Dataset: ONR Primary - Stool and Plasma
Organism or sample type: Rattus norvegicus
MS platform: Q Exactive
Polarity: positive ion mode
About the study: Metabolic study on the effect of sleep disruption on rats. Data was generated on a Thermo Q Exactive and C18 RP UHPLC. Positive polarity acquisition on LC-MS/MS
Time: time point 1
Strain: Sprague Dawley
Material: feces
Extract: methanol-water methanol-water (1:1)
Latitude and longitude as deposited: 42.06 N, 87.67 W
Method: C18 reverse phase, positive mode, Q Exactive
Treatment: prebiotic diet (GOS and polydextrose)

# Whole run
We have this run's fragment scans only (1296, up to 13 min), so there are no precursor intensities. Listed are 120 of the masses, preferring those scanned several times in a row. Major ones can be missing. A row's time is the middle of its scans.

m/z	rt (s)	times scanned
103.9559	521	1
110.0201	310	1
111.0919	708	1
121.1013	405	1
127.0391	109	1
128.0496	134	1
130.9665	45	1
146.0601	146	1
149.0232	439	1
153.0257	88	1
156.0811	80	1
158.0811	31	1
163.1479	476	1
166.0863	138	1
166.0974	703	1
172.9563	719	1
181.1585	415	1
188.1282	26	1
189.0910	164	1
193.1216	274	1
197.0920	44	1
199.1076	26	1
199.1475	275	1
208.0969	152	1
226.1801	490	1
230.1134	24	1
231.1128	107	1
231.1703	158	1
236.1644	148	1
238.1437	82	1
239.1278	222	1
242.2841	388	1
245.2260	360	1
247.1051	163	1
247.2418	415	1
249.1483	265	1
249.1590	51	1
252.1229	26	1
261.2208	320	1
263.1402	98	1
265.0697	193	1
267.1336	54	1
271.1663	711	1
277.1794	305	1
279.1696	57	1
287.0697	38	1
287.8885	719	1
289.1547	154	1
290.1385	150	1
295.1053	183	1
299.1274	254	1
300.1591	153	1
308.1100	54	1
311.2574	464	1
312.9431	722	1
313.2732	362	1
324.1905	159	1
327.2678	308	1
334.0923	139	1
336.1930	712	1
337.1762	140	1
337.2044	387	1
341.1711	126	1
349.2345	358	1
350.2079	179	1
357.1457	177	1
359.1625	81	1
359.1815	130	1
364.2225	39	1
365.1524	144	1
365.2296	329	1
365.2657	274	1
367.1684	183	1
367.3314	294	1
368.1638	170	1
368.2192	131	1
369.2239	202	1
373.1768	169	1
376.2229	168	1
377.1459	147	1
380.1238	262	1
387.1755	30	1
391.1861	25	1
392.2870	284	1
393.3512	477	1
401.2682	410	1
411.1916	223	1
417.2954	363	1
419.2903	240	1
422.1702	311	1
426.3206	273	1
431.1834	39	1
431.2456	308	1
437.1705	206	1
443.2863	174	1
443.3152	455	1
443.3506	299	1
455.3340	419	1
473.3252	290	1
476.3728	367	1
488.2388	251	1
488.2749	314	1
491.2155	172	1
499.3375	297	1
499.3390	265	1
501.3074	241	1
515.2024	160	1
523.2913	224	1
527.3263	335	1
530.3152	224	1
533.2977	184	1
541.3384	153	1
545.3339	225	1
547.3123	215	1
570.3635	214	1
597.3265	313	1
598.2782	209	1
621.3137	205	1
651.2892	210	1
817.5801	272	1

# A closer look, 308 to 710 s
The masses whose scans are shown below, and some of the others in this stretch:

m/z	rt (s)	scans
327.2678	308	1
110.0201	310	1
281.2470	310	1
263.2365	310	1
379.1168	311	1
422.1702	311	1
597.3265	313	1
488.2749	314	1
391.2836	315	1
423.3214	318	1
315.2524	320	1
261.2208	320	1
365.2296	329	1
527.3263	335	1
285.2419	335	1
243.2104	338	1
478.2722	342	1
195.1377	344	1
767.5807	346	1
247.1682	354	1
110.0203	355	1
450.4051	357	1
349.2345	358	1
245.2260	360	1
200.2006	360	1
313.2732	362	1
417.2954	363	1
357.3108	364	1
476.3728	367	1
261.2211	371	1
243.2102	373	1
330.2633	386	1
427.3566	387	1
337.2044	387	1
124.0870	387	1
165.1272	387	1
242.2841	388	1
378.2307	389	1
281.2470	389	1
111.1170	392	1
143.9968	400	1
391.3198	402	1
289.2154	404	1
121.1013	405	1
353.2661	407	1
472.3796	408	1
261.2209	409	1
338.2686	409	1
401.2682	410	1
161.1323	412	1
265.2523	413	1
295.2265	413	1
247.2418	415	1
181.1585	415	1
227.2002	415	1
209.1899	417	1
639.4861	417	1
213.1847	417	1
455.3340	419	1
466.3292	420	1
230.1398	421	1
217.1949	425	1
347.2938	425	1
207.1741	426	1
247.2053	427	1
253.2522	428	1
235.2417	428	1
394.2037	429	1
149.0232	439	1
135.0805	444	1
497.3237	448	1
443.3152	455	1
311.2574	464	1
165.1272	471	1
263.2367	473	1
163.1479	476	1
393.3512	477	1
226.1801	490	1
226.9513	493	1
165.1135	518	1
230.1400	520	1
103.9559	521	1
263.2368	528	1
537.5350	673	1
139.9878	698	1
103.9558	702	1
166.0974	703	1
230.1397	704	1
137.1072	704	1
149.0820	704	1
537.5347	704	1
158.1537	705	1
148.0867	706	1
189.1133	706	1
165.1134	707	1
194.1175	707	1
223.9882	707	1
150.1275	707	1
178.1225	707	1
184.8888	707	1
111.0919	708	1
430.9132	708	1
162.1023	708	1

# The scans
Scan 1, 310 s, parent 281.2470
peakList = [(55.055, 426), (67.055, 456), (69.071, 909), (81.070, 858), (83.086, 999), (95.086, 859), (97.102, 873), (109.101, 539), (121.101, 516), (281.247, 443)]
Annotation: Ion formula C18H33O2+; adduct and structure open.
Peaks:
  m/z 55.055 C4H7+
  m/z 67.055 C5H7+
  m/z 69.071 C5H9+
  m/z 81.070 C6H9+
  m/z 83.086 C6H11+
  m/z 95.086 C7H11+
  m/z 97.102 C7H13+
  m/z 109.101 C8H13+
  m/z 121.101 C9H13+
  m/z 281.247 C18H33O2+ precursor

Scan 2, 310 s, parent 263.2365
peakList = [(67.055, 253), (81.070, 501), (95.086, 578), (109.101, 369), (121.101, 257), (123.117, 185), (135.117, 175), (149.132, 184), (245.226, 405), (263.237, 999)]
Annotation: Ion formula C18H31O+; adduct and structure open. Class: Fatty Acyls.
Peaks:
  m/z 67.055 C5H7+
  m/z 81.070 C6H9+
  m/z 95.086 C7H11+
  m/z 109.101 C8H13+
  m/z 121.101 C9H13+
  m/z 123.117 C9H15+
  m/z 135.117 C10H15+
  m/z 149.132 C11H17+
  m/z 245.226 C18H29+
  m/z 263.237 C18H31O+ precursor

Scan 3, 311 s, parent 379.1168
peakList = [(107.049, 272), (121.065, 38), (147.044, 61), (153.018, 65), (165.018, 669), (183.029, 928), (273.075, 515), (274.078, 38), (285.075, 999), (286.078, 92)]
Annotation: Likely formula C22H18O6 ([M+H]+, ion C22H19O6+).
Candidates for C22H18O6 [M+H]+, with the chance of each:
  Phelligrin A, O=C1CC(c2ccc(O)cc2)Oc2cc(O)c(Cc3ccccc3O)c(O)c21, p=0.13
  O=C1CC(c2ccc(O)cc2)Oc2c(Cc3ccccc3O)c(O)cc(O)c21 (in silico), p=0.04
  other, p=0.83
Peaks:
  m/z 107.049 C7H7O+
  m/z 147.044 C9H7O2+
  m/z 153.018 C7H5O4+
  m/z 165.018 C8H5O4+
  m/z 183.029 C8H7O5+
  m/z 273.075 C15H13O5+
  m/z 285.075 C16H13O5+

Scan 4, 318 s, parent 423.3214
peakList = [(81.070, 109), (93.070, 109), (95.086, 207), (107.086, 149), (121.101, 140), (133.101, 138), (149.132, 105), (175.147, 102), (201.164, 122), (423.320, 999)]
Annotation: Likely formula C24H42N2O4 ([M+H]+, ion C24H43N2O4+). This scan alone may not settle the call.
Peaks:
  m/z 81.070 C6H9+
  m/z 93.070 C7H9+
  m/z 95.086 C7H11+
  m/z 107.086 C8H11+
  m/z 121.101 C9H13+
  m/z 133.101 C10H13+
  m/z 149.132 C11H17+
  m/z 201.164 C15H21+
  m/z 423.320 C24H43N2O4+ precursor

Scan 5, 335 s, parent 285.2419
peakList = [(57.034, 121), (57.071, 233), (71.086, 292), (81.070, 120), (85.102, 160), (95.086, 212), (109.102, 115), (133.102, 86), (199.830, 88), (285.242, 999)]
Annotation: Ion formula C17H33O3+; adduct and structure open.
Peaks:
  m/z 57.034 C3H5O+
  m/z 57.071 C4H9+
  m/z 71.086 C5H11+
  m/z 81.070 C6H9+
  m/z 85.102 C6H13+
  m/z 95.086 C7H11+
  m/z 109.102 C8H13+
  m/z 133.102 C10H13+
  m/z 285.242 C17H33O3+ precursor

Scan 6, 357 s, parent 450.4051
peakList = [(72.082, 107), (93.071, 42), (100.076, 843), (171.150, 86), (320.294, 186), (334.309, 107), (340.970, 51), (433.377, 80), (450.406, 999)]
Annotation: Likely formula C27H51N3O2 ([M+H]+, ion C27H52N3O2+).
Candidates for C27H51N3O2 [M+H]+, with the chance of each:
  CCCCCC=CCC=CCCCCCCCC(=O)NCCCCNCCCNC(C)=O (in silico), p=0.14
  other, p=0.86
Peaks:
  m/z 72.082 C4H10N+
  m/z 93.071 C7H9+
  m/z 100.076 C5H10NO+
  m/z 171.150 C9H19N2O+
  m/z 320.294 C21H38NO+
  m/z 450.406 C27H52N3O2+ precursor

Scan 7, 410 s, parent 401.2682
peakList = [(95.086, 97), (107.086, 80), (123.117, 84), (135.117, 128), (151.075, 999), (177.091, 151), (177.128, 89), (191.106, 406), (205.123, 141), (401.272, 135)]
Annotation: [M+H]+ of C25H36O4; a weak lead is 11'-carboxy-gamma-tocotrienol, CC(=CCCC1(C)CCc2cc(O)c(C)c(C)c2O1)CCC=C(C)CCC(=O)O or something close to it.
Candidates for C25H36O4 [M+H]+, with the chance of each:
  11'-carboxy-gamma-tocotrienol, CC(=CCCC1(C)CCc2cc(O)c(C)c(C)c2O1)CCC=C(C)CCC(=O)O, p=0.34
  other, p=0.66
Peaks:
  m/z 95.086 C7H11+
  m/z 107.086 C8H11+
  m/z 123.117 C9H15+
  m/z 135.117 C10H15+
  m/z 151.075 C9H11O2+
  m/z 177.091 C11H13O2+
  m/z 177.128 C12H17O+
  m/z 191.106 C12H15O2+
  m/z 205.123 C13H17O2+
  m/z 401.272 C25H37O4+ precursor

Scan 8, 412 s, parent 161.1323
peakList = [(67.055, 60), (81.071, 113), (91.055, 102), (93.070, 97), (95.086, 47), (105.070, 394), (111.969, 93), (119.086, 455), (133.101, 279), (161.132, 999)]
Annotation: Ion formula C12H17+; adduct and structure open.
Peaks:
  m/z 67.055 C5H7+
  m/z 81.071 C6H9+
  m/z 91.055 C7H7+
  m/z 93.070 C7H9+
  m/z 95.086 C7H11+
  m/z 105.070 C8H9+
  m/z 119.086 C9H11+
  m/z 133.101 C10H13+
  m/z 161.132 C12H17+ precursor

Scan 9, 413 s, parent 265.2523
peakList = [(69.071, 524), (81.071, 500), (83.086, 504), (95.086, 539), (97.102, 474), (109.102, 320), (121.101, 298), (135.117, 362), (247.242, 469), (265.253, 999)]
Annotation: FA 18:1, C18H34O2, [M+H-H2O]+ (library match). The chain is known only by its carbons and double bonds.
Peaks:
  m/z 69.071 C5H9+
  m/z 81.071 C6H9+
  m/z 83.086 C6H11+
  m/z 95.086 C7H11+
  m/z 97.102 C7H13+
  m/z 109.102 C8H13+
  m/z 121.101 C9H13+
  m/z 135.117 C10H15+
  m/z 247.242 C18H31+
  m/z 265.253 C18H33O+ precursor

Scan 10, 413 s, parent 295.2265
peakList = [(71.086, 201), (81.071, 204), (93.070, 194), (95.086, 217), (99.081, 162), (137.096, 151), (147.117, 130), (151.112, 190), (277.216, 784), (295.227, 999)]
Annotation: Ion formula C18H31O3+; adduct and structure open.
Peaks:
  m/z 71.086 C5H11+
  m/z 81.071 C6H9+
  m/z 93.070 C7H9+
  m/z 95.086 C7H11+
  m/z 99.081 C6H11O+
  m/z 137.096 C9H13O+
  m/z 147.117 C11H15+
  m/z 151.112 C10H15O+
  m/z 277.216 C18H29O2+
  m/z 295.227 C18H31O3+ precursor

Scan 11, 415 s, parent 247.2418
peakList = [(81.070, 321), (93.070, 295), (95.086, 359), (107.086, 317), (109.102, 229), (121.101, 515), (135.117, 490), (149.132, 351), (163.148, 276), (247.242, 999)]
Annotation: Appears at about the same time as scan 9, and together they fit one molecule, C18H34O2, as [M+H-H2O]+ there and [M+H-2H2O]+ here. The ion is then C18H31+.
Peaks:
  m/z 81.070 C6H9+
  m/z 93.070 C7H9+
  m/z 95.086 C7H11+
  m/z 107.086 C8H11+
  m/z 109.102 C8H13+
  m/z 121.101 C9H13+
  m/z 135.117 C10H15+
  m/z 149.132 C11H17+
  m/z 163.148 C12H19+
  m/z 247.242 C18H31+ precursor

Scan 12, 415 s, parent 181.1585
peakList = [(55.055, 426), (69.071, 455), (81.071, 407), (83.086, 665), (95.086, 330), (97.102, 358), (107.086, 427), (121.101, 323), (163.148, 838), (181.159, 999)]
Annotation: Ion formula C12H21O+; adduct and structure open.
Peaks:
  m/z 55.055 C4H7+
  m/z 69.071 C5H9+
  m/z 81.071 C6H9+
  m/z 83.086 C6H11+
  m/z 95.086 C7H11+
  m/z 97.102 C7H13+
  m/z 107.086 C8H11+
  m/z 121.101 C9H13+
  m/z 163.148 C12H19+
  m/z 181.159 C12H21O+ precursor

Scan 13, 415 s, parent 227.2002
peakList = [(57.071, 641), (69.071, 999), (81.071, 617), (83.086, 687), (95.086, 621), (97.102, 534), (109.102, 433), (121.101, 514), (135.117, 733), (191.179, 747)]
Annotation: Ion formula C14H27O2+; adduct and structure open.
Peaks:
  m/z 57.071 C4H9+
  m/z 69.071 C5H9+
  m/z 81.071 C6H9+
  m/z 83.086 C6H11+
  m/z 95.086 C7H11+
  m/z 97.102 C7H13+
  m/z 109.102 C8H13+
  m/z 121.101 C9H13+
  m/z 191.179 C14H23+

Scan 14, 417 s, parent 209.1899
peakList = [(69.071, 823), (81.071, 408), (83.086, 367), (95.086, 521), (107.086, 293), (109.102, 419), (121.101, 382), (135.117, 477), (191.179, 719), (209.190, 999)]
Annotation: Ion formula C14H25O+; adduct and structure open.
Peaks:
  m/z 69.071 C5H9+
  m/z 81.071 C6H9+
  m/z 83.086 C6H11+
  m/z 95.086 C7H11+
  m/z 107.086 C8H11+
  m/z 109.102 C8H13+
  m/z 121.101 C9H13+
  m/z 135.117 C10H15+
  m/z 191.179 C14H23+
  m/z 209.190 C14H25O+ precursor

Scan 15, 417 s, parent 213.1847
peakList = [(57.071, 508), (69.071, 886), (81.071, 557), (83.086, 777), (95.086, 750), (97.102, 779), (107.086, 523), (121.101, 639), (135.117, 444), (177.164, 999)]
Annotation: Ion formula C13H25O2+; adduct and structure open.
Candidates, with the chance of each:
  13-Hydroxytridecanoic acid, O=C(O)CCCCCCCCCCCCO as [M+H-H2O]+, p=0.04
  delta-Tridecalactone, CCCCCCCCC1CCCC(=O)O1 as [M+H]+, p=0.04
  8-hydroxytridecanoic acid, CCCCCC(O)CCCCCCC(=O)O as [M+H-H2O]+, p=0.03
  other, p=0.89
Peaks:
  m/z 57.071 C4H9+
  m/z 69.071 C5H9+
  m/z 81.071 C6H9+
  m/z 83.086 C6H11+
  m/z 95.086 C7H11+
  m/z 97.102 C7H13+
  m/z 107.086 C8H11+
  m/z 135.117 C10H15+
  m/z 177.164 C13H21+

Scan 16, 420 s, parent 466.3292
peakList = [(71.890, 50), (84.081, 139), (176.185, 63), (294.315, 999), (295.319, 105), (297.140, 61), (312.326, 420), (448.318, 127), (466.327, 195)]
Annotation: Likely formula C23H48NO6P ([M+H]+, ion C23H49NO6P+).
Candidates for C23H48NO6P [M+H]+, with the chance of each:
  CCCCCCCCC=CCCCCCCCCNCCOP(=O)(O)OCC(O)CO (in silico), p=0.09
  other, p=0.91
Peaks:
  m/z 84.081 C5H10N+
  m/z 294.315 C20H40N+
  m/z 312.326 C20H42NO+
  m/z 448.318 C23H47NO5P+
  m/z 466.327 C23H49NO6P+ precursor

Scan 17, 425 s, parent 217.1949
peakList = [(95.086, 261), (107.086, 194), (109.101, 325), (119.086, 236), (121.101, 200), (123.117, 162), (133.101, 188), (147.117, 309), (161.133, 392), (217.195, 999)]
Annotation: Ion formula C16H25+; adduct and structure open.
Peaks:
  m/z 95.086 C7H11+
  m/z 107.086 C8H11+
  m/z 109.101 C8H13+
  m/z 119.086 C9H11+
  m/z 121.101 C9H13+
  m/z 123.117 C9H15+
  m/z 133.101 C10H13+
  m/z 147.117 C11H15+
  m/z 161.133 C12H17+
  m/z 217.195 C16H25+ precursor

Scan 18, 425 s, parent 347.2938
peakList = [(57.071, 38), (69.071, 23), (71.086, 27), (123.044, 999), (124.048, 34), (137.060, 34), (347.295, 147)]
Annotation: Ion formula C23H39O2+; adduct and structure open.
Candidates for C23H38O2 [M+H]+, with the chance of each:
  2-heptadecylcyclohexa-2,5-diene-1,4-dione, CCCCCCCCCCCCCCCCCC1=CC(=O)C=CC1=O, p=0.28
  4-[(Z)-heptadec-10-enyl]benzene-1,2-diol, CCCCCCC=CCCCCCCCCCc1ccc(O)c(O)c1, p=0.09
  heptadecenylresorcinol, CCCCCCCCCCCCCCCC=Cc1c(O)cccc1O, p=0.03
  other, p=0.60
Peaks:
  m/z 123.044 C7H7O2+
  m/z 347.295 C23H39O2+ precursor

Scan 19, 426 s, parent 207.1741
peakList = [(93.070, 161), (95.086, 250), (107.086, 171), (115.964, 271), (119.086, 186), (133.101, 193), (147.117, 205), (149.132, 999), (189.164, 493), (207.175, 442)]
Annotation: Ion formula C14H23O+; adduct and structure open.
Candidates for C14H22O [M+H]+, with the chance of each:
  alpha-Irone, CC(=O)C=CC1C(C)=CCC(C)C1(C)C, p=0.10
  other, p=0.90
Peaks:
  m/z 93.070 C7H9+
  m/z 95.086 C7H11+
  m/z 107.086 C8H11+
  m/z 119.086 C9H11+
  m/z 133.101 C10H13+
  m/z 147.117 C11H15+
  m/z 149.132 C11H17+
  m/z 189.164 C14H21+
  m/z 207.175 C14H23O+ precursor

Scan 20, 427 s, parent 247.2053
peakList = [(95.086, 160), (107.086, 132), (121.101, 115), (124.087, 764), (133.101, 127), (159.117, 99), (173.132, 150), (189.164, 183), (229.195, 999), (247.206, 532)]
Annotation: Ion formula C17H27O+; adduct and structure open.
Candidates for C17H26O [M+H]+, with the chance of each:
  CC(=O)CC1(C)C2CC3(CC=C2C)C(C)CCC13, p=0.13
  CCC=CCC=CCC=CCC=CCCC(C)=O (in silico), p=0.03
  other, p=0.84
Peaks:
  m/z 95.086 C7H11+
  m/z 107.086 C8H11+
  m/z 121.101 C9H13+
  m/z 133.101 C10H13+
  m/z 159.117 C12H15+
  m/z 173.132 C13H17+
  m/z 189.164 C14H21+
  m/z 229.195 C17H25+
  m/z 247.206 C17H27O+ precursor

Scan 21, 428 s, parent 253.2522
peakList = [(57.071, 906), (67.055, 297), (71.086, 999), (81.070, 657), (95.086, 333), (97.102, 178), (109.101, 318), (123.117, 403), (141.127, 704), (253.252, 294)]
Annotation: Ion formula C17H33O+; adduct and structure open.
Peaks:
  m/z 57.071 C4H9+
  m/z 67.055 C5H7+
  m/z 71.086 C5H11+
  m/z 81.070 C6H9+
  m/z 95.086 C7H11+
  m/z 97.102 C7H13+
  m/z 109.101 C8H13+
  m/z 123.117 C9H15+
  m/z 141.127 C9H17O+
  m/z 253.252 C17H33O+ precursor

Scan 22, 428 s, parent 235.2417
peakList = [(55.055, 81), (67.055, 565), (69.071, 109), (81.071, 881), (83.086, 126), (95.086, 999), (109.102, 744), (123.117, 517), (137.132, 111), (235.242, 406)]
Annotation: Ion formula C17H31+; adduct and structure open.
Candidates, with the chance of each:
  heptadeca-8,10-dien-7-ol, CCCCCCC=CC=CC(O)CCCCCC as [M+H-H2O]+, p=0.12
  heptadeca-9,11-dien-8-ol, CCCCCC=CC=CC(O)CCCCCCC as [M+H-H2O]+, p=0.12
  heptadeca-7,9-dien-6-ol, CCCCCCCC=CC=CC(O)CCCCC as [M+H-H2O]+, p=0.12
  3Z,6Z,9Z-Heptadecatriene, CCC=CCC=CCC=CCCCCCCC as [M+H]+, p=0.08
  other, p=0.56
Peaks:
  m/z 55.055 C4H7+
  m/z 67.055 C5H7+
  m/z 69.071 C5H9+
  m/z 81.071 C6H9+
  m/z 83.086 C6H11+
  m/z 95.086 C7H11+
  m/z 109.102 C8H13+
  m/z 123.117 C9H15+
  m/z 137.132 C10H17+
  m/z 235.242 C17H31+ precursor

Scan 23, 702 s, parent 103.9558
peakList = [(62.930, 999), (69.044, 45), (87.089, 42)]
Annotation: Likely inorganic or metal-containing ion. This scan alone may not settle the call.

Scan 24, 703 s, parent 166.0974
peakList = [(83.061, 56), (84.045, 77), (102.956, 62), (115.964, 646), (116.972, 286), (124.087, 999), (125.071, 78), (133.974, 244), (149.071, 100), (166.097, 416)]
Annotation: Ion formula C8H12N3O+; adduct and structure open. This scan alone may not settle the call.

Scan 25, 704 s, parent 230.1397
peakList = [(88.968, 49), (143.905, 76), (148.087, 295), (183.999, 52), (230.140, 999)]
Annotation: Best ion formula, uncertain: C12H16N5+.
Peaks:
  m/z 148.087 C8H10N3+
  m/z 230.140 C12H16N5+ precursor

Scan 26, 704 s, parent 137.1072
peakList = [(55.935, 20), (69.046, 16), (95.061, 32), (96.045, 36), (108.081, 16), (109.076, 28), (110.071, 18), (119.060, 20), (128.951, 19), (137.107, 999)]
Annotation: Likely formula C8H12N2 ([M+H]+, ion C8H13N2+).

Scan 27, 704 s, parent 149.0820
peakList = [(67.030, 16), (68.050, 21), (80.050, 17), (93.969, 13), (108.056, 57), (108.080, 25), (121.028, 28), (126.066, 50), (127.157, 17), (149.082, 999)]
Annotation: Ion formula C7H9N4+; adduct and structure open.

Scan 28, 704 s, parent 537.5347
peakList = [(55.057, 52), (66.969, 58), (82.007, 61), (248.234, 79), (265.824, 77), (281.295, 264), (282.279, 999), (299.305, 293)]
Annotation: [M+H]+ of C34H68N2O2; probably N-[2-(hexadecanoylamino)ethyl]hexadecanamide, CCCCCCCCCCCCCCCC(=O)NCCNC(=O)CCCCCCCCCCCCCCC or a near isomer. Class: Fatty Acyls.
Peaks:
  m/z 282.279 C18H36NO+
  m/z 299.305 C18H39N2O+

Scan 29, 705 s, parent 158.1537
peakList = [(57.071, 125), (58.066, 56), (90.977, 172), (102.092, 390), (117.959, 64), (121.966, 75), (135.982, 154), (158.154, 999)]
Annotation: Likely formula C9H19NO ([M+H]+, ion C9H20NO+).
Peaks:
  m/z 57.071 C4H9+
  m/z 58.066 C3H8N+
  m/z 102.092 C5H12NO+
  m/z 158.154 C9H20NO+ precursor

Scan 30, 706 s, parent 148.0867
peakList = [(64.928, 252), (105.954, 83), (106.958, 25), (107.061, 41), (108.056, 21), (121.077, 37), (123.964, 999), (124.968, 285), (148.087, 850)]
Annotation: Best ion formula, uncertain: C8H10N3+. Much of the strong signal is not assigned to this ion.

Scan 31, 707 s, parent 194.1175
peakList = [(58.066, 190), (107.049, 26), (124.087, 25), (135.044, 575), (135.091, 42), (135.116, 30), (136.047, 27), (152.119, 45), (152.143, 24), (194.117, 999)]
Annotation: Tentatively (4-carboxyphenyl)methyl-trimethylazanium, C[N+](C)(C)Cc1ccc(C(=O)O)cc1 (C11H16NO2, [M]+).
Candidates for C11H16NO2 [M]+, with the chance of each:
  (4-carboxyphenyl)methyl-trimethylazanium, C[N+](C)(C)Cc1ccc(C(=O)O)cc1, p=0.54
  (3-carboxyphenyl)methyl-trimethylazanium, C[N+](C)(C)Cc1cccc(C(=O)O)c1, p=0.06
  other, p=0.40
Peaks:
  m/z 58.066 C3H8N+
  m/z 107.049 C7H7O+
  m/z 135.044 C8H7O2+
  m/z 135.116 C10H15+
  m/z 194.117 C11H16NO2+ precursor

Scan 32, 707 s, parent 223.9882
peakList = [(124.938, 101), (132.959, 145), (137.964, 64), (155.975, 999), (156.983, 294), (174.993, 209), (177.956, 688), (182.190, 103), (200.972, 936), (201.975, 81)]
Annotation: Likely inorganic or metal-containing ion.

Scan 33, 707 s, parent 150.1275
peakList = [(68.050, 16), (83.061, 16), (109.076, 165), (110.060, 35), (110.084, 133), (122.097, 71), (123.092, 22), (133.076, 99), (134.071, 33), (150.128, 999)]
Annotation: Ion formula C10H16N+; adduct and structure open.

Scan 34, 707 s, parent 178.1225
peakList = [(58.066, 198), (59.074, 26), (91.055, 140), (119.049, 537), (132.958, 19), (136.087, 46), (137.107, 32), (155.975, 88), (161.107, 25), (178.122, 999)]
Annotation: Likely formula C11H16NO ([M]+, ion C11H16NO+).
Candidates for C11H16NO [M]+, with the chance of each:
  trimethyl(phenacyl)azanium, C[N+](C)(C)CC(=O)c1ccccc1, p=0.15
  (2-formylphenyl)methyl-trimethylazanium, C[N+](C)(C)Cc1ccccc1C=O, p=0.13
  (4-formylphenyl)methyl-trimethylazanium, C[N+](C)(C)Cc1ccc(C=O)cc1, p=0.04
  other, p=0.68
Peaks:
  m/z 58.066 C3H8N+
  m/z 91.055 C7H7+
  m/z 119.049 C8H7O+
  m/z 178.122 C11H16NO+ precursor

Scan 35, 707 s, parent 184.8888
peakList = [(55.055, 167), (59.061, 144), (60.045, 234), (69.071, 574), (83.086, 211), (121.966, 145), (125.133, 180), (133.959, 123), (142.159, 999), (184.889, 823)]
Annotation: Likely inorganic or metal-containing ion. This scan alone may not settle the call.

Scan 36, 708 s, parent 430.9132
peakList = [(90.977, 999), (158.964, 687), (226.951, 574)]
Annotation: Likely salt cluster ion.

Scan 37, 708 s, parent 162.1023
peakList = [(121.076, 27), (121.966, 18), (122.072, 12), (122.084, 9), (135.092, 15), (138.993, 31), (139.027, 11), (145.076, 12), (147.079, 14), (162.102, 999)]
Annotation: Ion formula C9H12N3+; adduct and structure open. This scan alone may not settle the call.
Peaks:
  m/z 121.076 C7H9N2+
  m/z 122.072 C6H8N3+
  m/z 122.084 C7H10N2+•
  m/z 135.092 C8H11N2+
  m/z 145.076 C9H9N2+
  m/z 147.079 C8H9N3+•
  m/z 162.102 C9H12N3+ precursor

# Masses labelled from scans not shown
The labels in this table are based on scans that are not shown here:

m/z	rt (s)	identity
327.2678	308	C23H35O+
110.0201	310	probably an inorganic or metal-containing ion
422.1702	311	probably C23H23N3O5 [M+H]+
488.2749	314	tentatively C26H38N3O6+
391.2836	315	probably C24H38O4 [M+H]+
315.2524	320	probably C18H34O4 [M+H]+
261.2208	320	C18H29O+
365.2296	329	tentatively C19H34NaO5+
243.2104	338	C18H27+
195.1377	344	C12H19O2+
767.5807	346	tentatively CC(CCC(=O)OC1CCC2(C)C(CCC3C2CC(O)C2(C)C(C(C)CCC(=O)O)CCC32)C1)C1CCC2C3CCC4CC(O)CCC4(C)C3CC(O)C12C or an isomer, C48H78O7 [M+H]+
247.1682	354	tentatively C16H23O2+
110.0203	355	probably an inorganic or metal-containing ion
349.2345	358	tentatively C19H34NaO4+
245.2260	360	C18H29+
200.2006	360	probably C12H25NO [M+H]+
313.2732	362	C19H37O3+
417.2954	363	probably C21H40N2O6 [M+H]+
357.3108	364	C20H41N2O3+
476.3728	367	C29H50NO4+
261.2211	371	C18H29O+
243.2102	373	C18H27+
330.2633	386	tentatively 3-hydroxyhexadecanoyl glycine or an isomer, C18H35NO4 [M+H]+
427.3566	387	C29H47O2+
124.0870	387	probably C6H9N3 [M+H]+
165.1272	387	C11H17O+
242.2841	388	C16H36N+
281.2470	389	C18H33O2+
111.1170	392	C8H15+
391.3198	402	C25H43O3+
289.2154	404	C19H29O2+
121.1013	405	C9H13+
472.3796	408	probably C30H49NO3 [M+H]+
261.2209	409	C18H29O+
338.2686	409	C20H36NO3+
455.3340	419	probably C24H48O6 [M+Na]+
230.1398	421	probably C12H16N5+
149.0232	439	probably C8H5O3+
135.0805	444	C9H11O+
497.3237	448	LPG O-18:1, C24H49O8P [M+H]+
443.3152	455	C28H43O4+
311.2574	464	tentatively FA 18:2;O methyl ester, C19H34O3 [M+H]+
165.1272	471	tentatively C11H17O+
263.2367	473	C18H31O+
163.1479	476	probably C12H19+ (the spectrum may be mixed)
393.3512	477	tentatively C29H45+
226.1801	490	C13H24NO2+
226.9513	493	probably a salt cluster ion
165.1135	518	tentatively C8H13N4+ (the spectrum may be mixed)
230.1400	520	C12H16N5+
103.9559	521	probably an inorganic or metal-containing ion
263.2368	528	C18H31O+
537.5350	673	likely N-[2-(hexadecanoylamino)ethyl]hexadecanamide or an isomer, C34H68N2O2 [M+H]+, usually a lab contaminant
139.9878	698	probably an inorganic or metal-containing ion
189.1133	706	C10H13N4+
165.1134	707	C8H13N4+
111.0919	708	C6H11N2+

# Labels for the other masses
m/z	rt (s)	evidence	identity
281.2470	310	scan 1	C18H33O2+
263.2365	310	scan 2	C18H31O+
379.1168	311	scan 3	probably C22H18O6 [M+H]+
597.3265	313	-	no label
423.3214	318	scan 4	probably C24H42N2O4 [M+H]+
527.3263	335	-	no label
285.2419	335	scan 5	C17H33O3+
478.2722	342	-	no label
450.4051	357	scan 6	probably C27H51N3O2 [M+H]+
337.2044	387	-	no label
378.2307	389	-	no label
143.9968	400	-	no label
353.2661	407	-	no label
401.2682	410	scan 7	tentatively 11'-carboxy-gamma-tocotrienol or an isomer, C25H36O4 [M+H]+
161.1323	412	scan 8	C12H17+
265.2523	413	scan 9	putatively FA 18:1, C18H34O2 [M+H-H2O]+
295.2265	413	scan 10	C18H31O3+
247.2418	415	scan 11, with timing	probably [M+H-2H2O]+ of the molecule that gives 265.2523 (putatively FA 18:1)
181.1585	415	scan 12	C12H21O+
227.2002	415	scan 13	C14H27O2+
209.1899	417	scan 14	C14H25O+
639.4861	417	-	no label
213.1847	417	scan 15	C13H25O2+
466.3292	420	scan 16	probably C23H48NO6P [M+H]+
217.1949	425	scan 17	C16H25+
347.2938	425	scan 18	C23H39O2+
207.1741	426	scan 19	C14H23O+
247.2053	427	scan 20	C17H27O+
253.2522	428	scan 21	C17H33O+
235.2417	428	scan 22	C17H31+
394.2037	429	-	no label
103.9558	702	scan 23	probably an inorganic or metal-containing ion
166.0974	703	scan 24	probably C8H12N3O+
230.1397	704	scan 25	tentatively C12H16N5+
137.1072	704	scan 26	probably C8H12N2 [M+H]+
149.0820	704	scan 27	probably C7H9N4+
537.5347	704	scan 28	likely N-[2-(hexadecanoylamino)ethyl]hexadecanamide or an isomer, C34H68N2O2 [M+H]+, usually a lab contaminant
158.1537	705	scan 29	probably C9H19NO [M+H]+
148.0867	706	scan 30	tentatively C8H10N3+ (the spectrum may be mixed)
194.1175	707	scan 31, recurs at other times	tentatively (4-carboxyphenyl)methyl-trimethylazanium, C11H16NO2 [M]+, usually a lab contaminant (perhaps background, or a peak's tail)
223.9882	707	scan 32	probably an inorganic or metal-containing ion
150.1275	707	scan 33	probably C10H16N+
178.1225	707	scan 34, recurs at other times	probably C11H16NO [M]+ (perhaps background, or a peak's tail)
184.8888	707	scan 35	probably an inorganic or metal-containing ion
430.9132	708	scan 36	probably a salt cluster ion
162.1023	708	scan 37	probably C9H12N3+

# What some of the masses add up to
- At 413 s, 2 masses probably come from one molecule, putatively FA 18:1 (C18H34O2): 265.2523 [M+H-H2O]+ and 247.2418 [M+H-2H2O]+.